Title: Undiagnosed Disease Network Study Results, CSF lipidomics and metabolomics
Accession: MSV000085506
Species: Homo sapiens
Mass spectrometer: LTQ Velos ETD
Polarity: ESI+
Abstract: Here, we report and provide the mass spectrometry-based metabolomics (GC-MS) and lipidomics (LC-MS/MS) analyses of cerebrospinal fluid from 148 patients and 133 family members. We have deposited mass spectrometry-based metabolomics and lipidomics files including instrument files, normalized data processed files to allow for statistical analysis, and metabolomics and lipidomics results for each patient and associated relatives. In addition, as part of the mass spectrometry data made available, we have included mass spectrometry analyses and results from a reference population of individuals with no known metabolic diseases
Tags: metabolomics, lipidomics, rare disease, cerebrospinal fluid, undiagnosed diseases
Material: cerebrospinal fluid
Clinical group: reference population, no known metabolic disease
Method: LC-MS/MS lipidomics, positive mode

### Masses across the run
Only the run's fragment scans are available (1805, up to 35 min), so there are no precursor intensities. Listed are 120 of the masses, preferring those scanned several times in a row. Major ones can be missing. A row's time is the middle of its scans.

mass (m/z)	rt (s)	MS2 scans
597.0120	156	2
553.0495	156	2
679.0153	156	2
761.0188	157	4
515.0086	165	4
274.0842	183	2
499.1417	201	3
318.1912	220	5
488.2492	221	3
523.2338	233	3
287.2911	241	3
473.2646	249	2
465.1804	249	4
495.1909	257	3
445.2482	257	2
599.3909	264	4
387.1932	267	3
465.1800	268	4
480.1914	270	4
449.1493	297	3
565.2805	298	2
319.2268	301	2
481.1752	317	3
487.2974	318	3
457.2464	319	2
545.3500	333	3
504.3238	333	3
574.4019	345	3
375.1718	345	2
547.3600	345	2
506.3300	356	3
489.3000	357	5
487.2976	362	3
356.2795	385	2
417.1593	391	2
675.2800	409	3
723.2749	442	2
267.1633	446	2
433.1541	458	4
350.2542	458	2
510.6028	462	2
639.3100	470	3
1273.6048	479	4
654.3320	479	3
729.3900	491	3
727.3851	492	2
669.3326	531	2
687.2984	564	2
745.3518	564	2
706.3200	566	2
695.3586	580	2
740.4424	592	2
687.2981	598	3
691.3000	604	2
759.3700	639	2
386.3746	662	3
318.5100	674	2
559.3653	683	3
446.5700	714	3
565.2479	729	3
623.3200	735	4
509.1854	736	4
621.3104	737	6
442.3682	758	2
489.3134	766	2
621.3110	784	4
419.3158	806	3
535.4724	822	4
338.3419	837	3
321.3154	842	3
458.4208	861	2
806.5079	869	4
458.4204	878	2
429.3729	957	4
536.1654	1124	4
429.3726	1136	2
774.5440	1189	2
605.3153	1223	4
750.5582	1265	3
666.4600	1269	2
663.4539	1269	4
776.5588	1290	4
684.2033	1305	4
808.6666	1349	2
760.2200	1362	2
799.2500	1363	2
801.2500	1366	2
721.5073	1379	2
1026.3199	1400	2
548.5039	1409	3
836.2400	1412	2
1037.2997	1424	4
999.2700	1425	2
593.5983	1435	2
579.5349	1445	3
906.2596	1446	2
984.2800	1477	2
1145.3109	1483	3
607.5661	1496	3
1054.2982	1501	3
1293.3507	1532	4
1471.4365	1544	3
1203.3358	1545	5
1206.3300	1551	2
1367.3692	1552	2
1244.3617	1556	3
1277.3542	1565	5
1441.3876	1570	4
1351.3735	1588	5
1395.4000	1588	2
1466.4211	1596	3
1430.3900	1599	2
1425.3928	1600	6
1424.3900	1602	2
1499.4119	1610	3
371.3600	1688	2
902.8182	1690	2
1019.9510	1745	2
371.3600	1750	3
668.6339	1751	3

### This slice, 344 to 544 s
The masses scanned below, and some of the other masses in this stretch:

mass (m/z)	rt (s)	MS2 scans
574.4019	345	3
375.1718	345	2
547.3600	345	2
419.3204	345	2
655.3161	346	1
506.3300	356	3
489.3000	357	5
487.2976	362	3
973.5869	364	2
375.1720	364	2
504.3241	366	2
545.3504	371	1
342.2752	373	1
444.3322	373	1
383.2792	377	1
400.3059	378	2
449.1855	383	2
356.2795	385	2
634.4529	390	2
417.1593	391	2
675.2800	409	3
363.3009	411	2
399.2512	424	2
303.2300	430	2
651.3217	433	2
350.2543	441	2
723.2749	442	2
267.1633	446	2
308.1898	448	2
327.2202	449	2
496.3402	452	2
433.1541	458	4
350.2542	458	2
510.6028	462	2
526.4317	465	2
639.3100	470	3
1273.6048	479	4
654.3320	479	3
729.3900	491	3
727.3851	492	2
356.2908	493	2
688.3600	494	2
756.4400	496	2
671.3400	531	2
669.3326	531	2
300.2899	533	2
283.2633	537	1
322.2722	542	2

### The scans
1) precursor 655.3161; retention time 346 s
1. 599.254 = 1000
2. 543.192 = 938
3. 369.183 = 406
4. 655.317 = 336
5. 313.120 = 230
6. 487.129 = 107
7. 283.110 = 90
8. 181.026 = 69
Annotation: Mass differences fit C4H8 to 599.254. Tentative formulas, best first: C40H44N2NaO5+ 0.27. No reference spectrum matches.

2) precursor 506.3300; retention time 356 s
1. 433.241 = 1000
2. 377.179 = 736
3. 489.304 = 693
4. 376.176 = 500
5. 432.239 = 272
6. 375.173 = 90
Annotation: Mass differences fit NH3 to 489.304. Tentative formulas, best first: C25H48NO9+ 0.37. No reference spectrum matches.

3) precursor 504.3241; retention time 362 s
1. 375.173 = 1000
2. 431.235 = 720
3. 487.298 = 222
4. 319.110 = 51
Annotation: Tentatively CC(C)(C)c1cc2c(c(C(C)(C)C)c1)OP(=O)(O)Oc1c(cc(C(C)(C)C)cc1C(C)(C)C)C2 (C29H43O4P, [M+NH4]+). (p = 0.62).
Annotated peaks: 319.110 = C17H20O4P+; 375.173 = C21H28O4P+; 431.235 = C25H36O4P+ (C4H11N lost); 487.298 = C29H44O4P+ (NH3 lost)
Structure candidates for C29H43O4P [M+NH4]+, most likely first: CC(C)(C)c1cc2c(c(C(C)(C)C)c1)OP(=O)(O)Oc1c(cc(C(C)(C)C)cc1C(C)(C)C)C2: 0.62; not listed: 0.38

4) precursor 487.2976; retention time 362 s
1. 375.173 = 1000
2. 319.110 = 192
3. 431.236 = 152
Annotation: Elutes with scan 3, and together they fit one molecule, C29H43O4P, as [M+NH4]+ there and [M+H]+ here. Tentatively CC(C)(C)c1cc2c(c(C(C)(C)C)c1)OP(=O)(O)Oc1c(cc(C(C)(C)C)cc1C(C)(C)C)C2 (C29H43O4P, [M+H]+). (p = 0.54). Class: Organic phosphoric acids and derivatives.
Annotated peaks: 319.110 = C17H20O4P+; 375.173 = C21H28O4P+; 431.236 = C25H36O4P+ (C4H8 lost)
Structure candidates for C29H43O4P [M+H]+, most likely first: CC(C)(C)c1cc2c(c(C(C)(C)C)c1)OP(=O)(O)Oc1c(cc(C(C)(C)C)cc1C(C)(C)C)C2: 0.54; CC(C)(C)c1ccc2c(C(C)(C)C)c1Cc1c(C(C)(C)C)ccc(c1C(C)(C)C)OP(=O)(O)O2: 0.04; COP1(=O)Oc2c(cc(C(C)(C)C)cc2C(C)(C)C)-c2cc(C(C)(C)C)cc(C(C)(C)C)c2O1: 0.04; CC(C)(C)c1cc2c(c(C(C)(C)C)c1)Cc1c(cc(C(C)(C)C)cc1C(C)(C)C)OP(=O)(O)O2: 0.04; not listed: 0.34

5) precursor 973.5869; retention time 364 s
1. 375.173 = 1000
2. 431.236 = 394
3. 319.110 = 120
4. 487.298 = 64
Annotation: Appears at about the same time as scan 3, and together they fit one molecule, C29H43O4P, as [M+NH4]+ there and [2M+H]+ here. That would make the ion C58H87O8P2+.

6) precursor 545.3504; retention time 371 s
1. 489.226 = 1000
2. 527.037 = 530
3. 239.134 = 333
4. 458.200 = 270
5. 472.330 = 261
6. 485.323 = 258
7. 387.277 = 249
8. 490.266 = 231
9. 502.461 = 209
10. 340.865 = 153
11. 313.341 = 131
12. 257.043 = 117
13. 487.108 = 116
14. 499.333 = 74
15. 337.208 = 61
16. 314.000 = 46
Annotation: Tentative composition C31H50N2O4P+. This ion alone may not settle the call. Much of the strong signal is not assigned to this ion.

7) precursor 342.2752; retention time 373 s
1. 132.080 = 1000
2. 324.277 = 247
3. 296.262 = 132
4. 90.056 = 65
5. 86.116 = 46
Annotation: Likely formula C18H35N3O3 ([M+H]+, ion C18H36N3O3+). A better scan would help confirm this. (p = 0.88).
Annotated peaks: 90.056 = C3H8NO2+; 132.080 = C9H10N+
Structure candidates for C18H35N3O3 [M+H]+, most likely first: 2-[methyl-(N-tetradecanoylcarbamimidoyl)amino]acetic acid, CCCCCCCCCCCCCC(=O)N=C(N)N(C)CC(=O)O: 0.18; not listed: 0.82

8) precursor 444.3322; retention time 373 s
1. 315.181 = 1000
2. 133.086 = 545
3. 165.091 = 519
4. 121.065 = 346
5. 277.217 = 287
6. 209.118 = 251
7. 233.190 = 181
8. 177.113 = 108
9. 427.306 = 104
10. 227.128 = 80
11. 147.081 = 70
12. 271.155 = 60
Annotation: Likely CC(C)(C)CC(C)(C)c1ccc(OCCOCCOCCOCCOCCO)cc1 (C24H42O6, [M+NH4]+). (p = 0.71). Class: Benzene and substituted derivatives.
Annotated peaks: 121.065 = C8H9O+; 147.081 = C10H11O+; 165.091 = C10H13O2+; 209.118 = C12H17O3+; 227.128 = C12H19O4+; 233.190 = C16H25O+ from *CCOc1ccc(C(C)(C)CC(C)(C)C)cc1; 271.155 = C14H23O5+; 315.181 = C16H27O6+ from *c1ccc(OCCOCCOCCOCCOCCO)cc1; 427.306 = C24H43O6+ (NH3 lost)
Structure candidates for C24H42O6 [M+NH4]+, most likely first: CC(C)(C)CC(C)(C)c1ccc(OCCOCCOCCOCCOCCO)cc1: 0.71; CCCCCC(C)(C)c1ccc(OCCOCCOCCOCCOCCO)cc1: 0.04; not listed: 0.25

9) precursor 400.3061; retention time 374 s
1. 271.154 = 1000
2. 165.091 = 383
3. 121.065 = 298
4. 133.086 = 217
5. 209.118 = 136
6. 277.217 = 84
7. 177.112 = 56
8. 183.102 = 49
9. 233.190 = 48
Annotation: Tentatively Triton X-45(n=4), CC(C)(C)CC(C)(C)c1ccc(OCCOCCOCCOCCO)cc1 (C22H38O5, [M+NH4]+). (p = 0.62).
Annotated peaks: 121.065 = C8H9O+; 165.091 = C10H13O2+; 183.102 = C10H15O3+; 209.118 = C12H17O3+; 271.154 = C14H23O5+
Structure candidates for C22H38O5 [M+NH4]+, most likely first: Triton X-45(n=4), CC(C)(C)CC(C)(C)c1ccc(OCCOCCOCCOCCO)cc1: 0.62; CCCCCC(C)(C)c1ccc(OCCOCCOCCOCCO)cc1: 0.04; not listed: 0.34

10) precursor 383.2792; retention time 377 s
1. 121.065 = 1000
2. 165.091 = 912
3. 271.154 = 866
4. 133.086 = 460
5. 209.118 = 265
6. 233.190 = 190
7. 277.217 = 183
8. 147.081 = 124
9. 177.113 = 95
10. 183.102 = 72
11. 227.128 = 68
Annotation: Comes out with scan 9, and together they fit one molecule, C22H38O5, as [M+NH4]+ there and [M+H]+ here. Likely Triton X-45(n=4), CC(C)(C)CC(C)(C)c1ccc(OCCOCCOCCOCCO)cc1 (C22H38O5, [M+H]+). (p = 0.75). Class: Benzene and substituted derivatives.
Annotated peaks: 121.065 = C8H9O+; 147.081 = C10H11O+; 165.091 = C10H13O2+; 183.102 = C10H15O3+; 209.118 = C12H17O3+; 227.128 = C12H19O4+; 233.190 = C16H25O+ from *CCOc1ccc(C(C)(C)CC(C)(C)C)cc1; 271.154 = C14H23O5+ from *c1ccc(OCCOCCOCCOCCO)cc1; 277.217 = C18H29O2+ from *CCOCCOc1ccc(C(C)(C)CC(C)(C)C)cc1
Structure candidates for C22H38O5 [M+H]+, most likely first: Triton X-45(n=4), CC(C)(C)CC(C)(C)c1ccc(OCCOCCOCCOCCO)cc1: 0.75; not listed: 0.25

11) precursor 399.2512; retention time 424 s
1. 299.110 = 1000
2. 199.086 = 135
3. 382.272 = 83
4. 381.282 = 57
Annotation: Composition C18H40O7P+; not identified further. A better scan would help confirm this. Much of the strong signal is not assigned to this ion.

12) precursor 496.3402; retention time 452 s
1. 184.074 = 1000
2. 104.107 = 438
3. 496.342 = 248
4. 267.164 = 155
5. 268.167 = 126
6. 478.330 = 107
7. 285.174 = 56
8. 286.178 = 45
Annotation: Level 3: LPC 16:0 | C24H50NO7P | [M+H]+. The spectrum gives chain length, not branching or attachment site.
Annotated peaks: 104.107 = C5H14NO+; 184.074 = C5H15NO4P+; 268.167 = C11H27NO4P+; 286.178 = C11H29NO5P+; 478.330 = C24H49NO6P+ (H2O lost); 496.342 = C24H51NO7P+ precursor

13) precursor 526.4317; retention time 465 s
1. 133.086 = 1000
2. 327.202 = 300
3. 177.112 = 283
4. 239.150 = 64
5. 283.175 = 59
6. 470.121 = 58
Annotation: Likely formula C27H56O8 ([M+NH4]+, ion C27H60NO8+). (p = 0.98). Class: Organooxygen compounds.
Annotated peaks: 239.150 = C10H23O6+; 283.175 = C12H27O7+; 327.202 = C14H31O8+
Structure candidates for C27H56O8 [M+NH4]+, most likely first: CCCCCCCCCCCCCOCCOCCOCCOCCOCCOCCOCCO: 0.17; CCCCCCCCCCCC(C)OCCOCCOCCOCCOCCOCCOCCO (in silico): 0.09; not listed: 0.74

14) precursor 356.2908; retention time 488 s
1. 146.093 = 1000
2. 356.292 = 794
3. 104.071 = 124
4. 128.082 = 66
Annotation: Likely formula C19H37N3O3 ([M+H]+, ion C19H38N3O3+). (p = 0.98).
Annotated peaks: 104.071 = C4H10NO2+; 128.082 = C5H10N3O+; 146.093 = C5H12N3O2+; 356.292 = C19H38N3O3+ precursor
Structure candidates for C19H37N3O3 [M+H]+, most likely first: CCCCCCCCCCCCCC(=O)NC(=N)N(C)CC(=O)OC (in silico): 0.15; not listed: 0.85

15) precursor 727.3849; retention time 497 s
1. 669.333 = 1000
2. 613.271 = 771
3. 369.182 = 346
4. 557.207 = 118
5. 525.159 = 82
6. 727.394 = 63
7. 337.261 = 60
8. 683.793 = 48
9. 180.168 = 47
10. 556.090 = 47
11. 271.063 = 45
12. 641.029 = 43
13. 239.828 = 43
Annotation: Best formula C38H47FN10O4 as [M+H]+; not identified further.
Annotated peaks: 557.207 = C28H26FN8O4+; 613.271 = C32H34FN8O4+; 669.333 = C36H42FN8O4+ (C2H6N2 lost)

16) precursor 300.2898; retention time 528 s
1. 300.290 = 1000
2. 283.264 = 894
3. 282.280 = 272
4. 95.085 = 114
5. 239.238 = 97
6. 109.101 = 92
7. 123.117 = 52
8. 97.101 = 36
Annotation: Likely Palmitoylethanolamide, CCCCCCCCCCCCCCCC(=O)NCCO or a close isomer (C18H37NO2, [M+H]+). (p = 0.75). Class: Organonitrogen compounds.
Annotated peaks: 95.085 = C7H11+; 97.101 = C7H13+; 109.101 = C8H13+; 123.117 = C9H15+; 239.238 = C16H31O+ (C2H7NO lost); 282.280 = C18H36NO+ (H2O lost); 283.264 = C18H35O2+ (NH3 lost); 300.290 = C18H38NO2+ precursor

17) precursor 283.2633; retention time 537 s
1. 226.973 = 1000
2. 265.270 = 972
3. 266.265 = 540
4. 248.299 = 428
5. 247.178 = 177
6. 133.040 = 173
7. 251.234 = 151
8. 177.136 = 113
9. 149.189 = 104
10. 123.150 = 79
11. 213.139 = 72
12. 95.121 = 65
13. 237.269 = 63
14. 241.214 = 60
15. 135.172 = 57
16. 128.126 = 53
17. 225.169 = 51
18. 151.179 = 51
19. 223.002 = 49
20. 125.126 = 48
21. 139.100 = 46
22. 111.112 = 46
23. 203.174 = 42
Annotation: Elutes with scan 16, and together they fit one molecule, C18H37NO2, as [M+H]+ there and [M+H-NH3]+ here. The ion is then C18H35O2+.

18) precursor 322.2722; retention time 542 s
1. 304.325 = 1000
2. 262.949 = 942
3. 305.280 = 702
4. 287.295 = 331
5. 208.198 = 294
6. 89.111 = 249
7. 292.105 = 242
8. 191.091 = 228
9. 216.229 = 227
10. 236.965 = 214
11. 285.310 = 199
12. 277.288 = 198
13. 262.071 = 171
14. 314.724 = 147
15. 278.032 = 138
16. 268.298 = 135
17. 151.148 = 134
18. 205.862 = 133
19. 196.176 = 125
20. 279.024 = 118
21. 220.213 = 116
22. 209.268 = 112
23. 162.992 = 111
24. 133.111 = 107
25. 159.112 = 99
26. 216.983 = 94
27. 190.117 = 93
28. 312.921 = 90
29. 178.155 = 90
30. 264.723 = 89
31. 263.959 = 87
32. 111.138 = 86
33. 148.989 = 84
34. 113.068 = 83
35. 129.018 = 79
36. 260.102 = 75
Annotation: Tentative composition C18H37NNaO2+. This ion alone may not settle the call.

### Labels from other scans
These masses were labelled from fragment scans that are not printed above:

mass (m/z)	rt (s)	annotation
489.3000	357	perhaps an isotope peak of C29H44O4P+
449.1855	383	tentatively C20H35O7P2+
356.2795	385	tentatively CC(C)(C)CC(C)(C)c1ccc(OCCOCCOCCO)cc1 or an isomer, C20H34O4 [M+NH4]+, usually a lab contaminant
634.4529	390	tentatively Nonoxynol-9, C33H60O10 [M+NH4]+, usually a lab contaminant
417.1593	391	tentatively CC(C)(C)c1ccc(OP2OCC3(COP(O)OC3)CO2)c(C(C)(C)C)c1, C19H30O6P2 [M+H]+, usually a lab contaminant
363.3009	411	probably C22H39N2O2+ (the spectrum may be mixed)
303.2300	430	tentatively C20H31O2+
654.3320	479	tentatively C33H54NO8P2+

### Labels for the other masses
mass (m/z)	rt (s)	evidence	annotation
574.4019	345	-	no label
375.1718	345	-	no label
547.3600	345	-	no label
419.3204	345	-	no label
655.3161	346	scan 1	no label
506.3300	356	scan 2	no label
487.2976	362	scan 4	tentatively CC(C)(C)c1cc2c(c(C(C)(C)C)c1)OP(=O)(O)Oc1c(cc(C(C)(C)C)cc1C(C)(C)C)C2, C29H43O4P [M+H]+, usually a lab contaminant
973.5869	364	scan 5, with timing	probably [2M+H]+ of the molecule that gives 487.2976 (C29H43O4P), usually a lab contaminant
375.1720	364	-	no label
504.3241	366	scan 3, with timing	probably [M+NH4]+ of the molecule that gives 487.2976 (C29H43O4P), usually a lab contaminant
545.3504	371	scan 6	tentatively C31H50N2O4P+ (the spectrum may be mixed)
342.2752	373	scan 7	probably C18H35N3O3 [M+H]+
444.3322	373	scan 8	likely CC(C)(C)CC(C)(C)c1ccc(OCCOCCOCCOCCOCCO)cc1, C24H42O6 [M+NH4]+, usually a lab contaminant
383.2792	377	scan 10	likely Triton X-45(n=4), C22H38O5 [M+H]+, usually a lab contaminant
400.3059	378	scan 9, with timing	probably [M+NH4]+ of the molecule that gives 383.2792 (likely Triton X-45(n=4)), usually a lab contaminant
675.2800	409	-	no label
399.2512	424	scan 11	probably C18H40O7P+ (the spectrum may be mixed)
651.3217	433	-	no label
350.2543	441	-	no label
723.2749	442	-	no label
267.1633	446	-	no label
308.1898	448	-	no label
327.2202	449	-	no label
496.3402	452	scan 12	LPC 16:0, C24H50NO7P [M+H]+
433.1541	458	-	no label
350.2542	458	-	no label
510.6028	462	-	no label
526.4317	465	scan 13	probably C27H56O8 [M+NH4]+
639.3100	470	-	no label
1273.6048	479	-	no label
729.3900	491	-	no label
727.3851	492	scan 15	probably C38H47FN10O4 [M+H]+
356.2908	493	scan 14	probably C19H37N3O3 [M+H]+
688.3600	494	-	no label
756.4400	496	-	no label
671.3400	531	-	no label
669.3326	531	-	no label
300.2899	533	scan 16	likely Palmitoylethanolamide or an isomer, C18H37NO2 [M+H]+
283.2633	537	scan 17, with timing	probably [M+H-NH3]+ of the molecule that gives 300.2899 (likely Palmitoylethanolamide or an isomer)
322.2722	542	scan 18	tentatively C18H37NNaO2+

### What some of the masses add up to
- At 362 s, 3 masses probably come from one molecule, tentatively CC(C)(C)c1cc2c(c(C(C)(C)C)c1)OP(=O)(O)Oc1c(cc(C(C)(C)C)cc1C(C)(C)C)C2 (C29H43O4P), usually a lab contaminant: 487.2976 [M+H]+, 504.3241 [M+NH4]+ and 973.5869 [2M+H]+.
- At 377 s, 2 masses probably come from one molecule, likely Triton X-45(n=4) (C22H38O5), usually a lab contaminant: 383.2792 [M+H]+ and 400.3059 [M+NH4]+.
- At 533 s, 2 masses probably come from one molecule, likely Palmitoylethanolamide or an isomer (C18H37NO2): 300.2899 [M+H]+ and 283.2633 [M+H-NH3]+.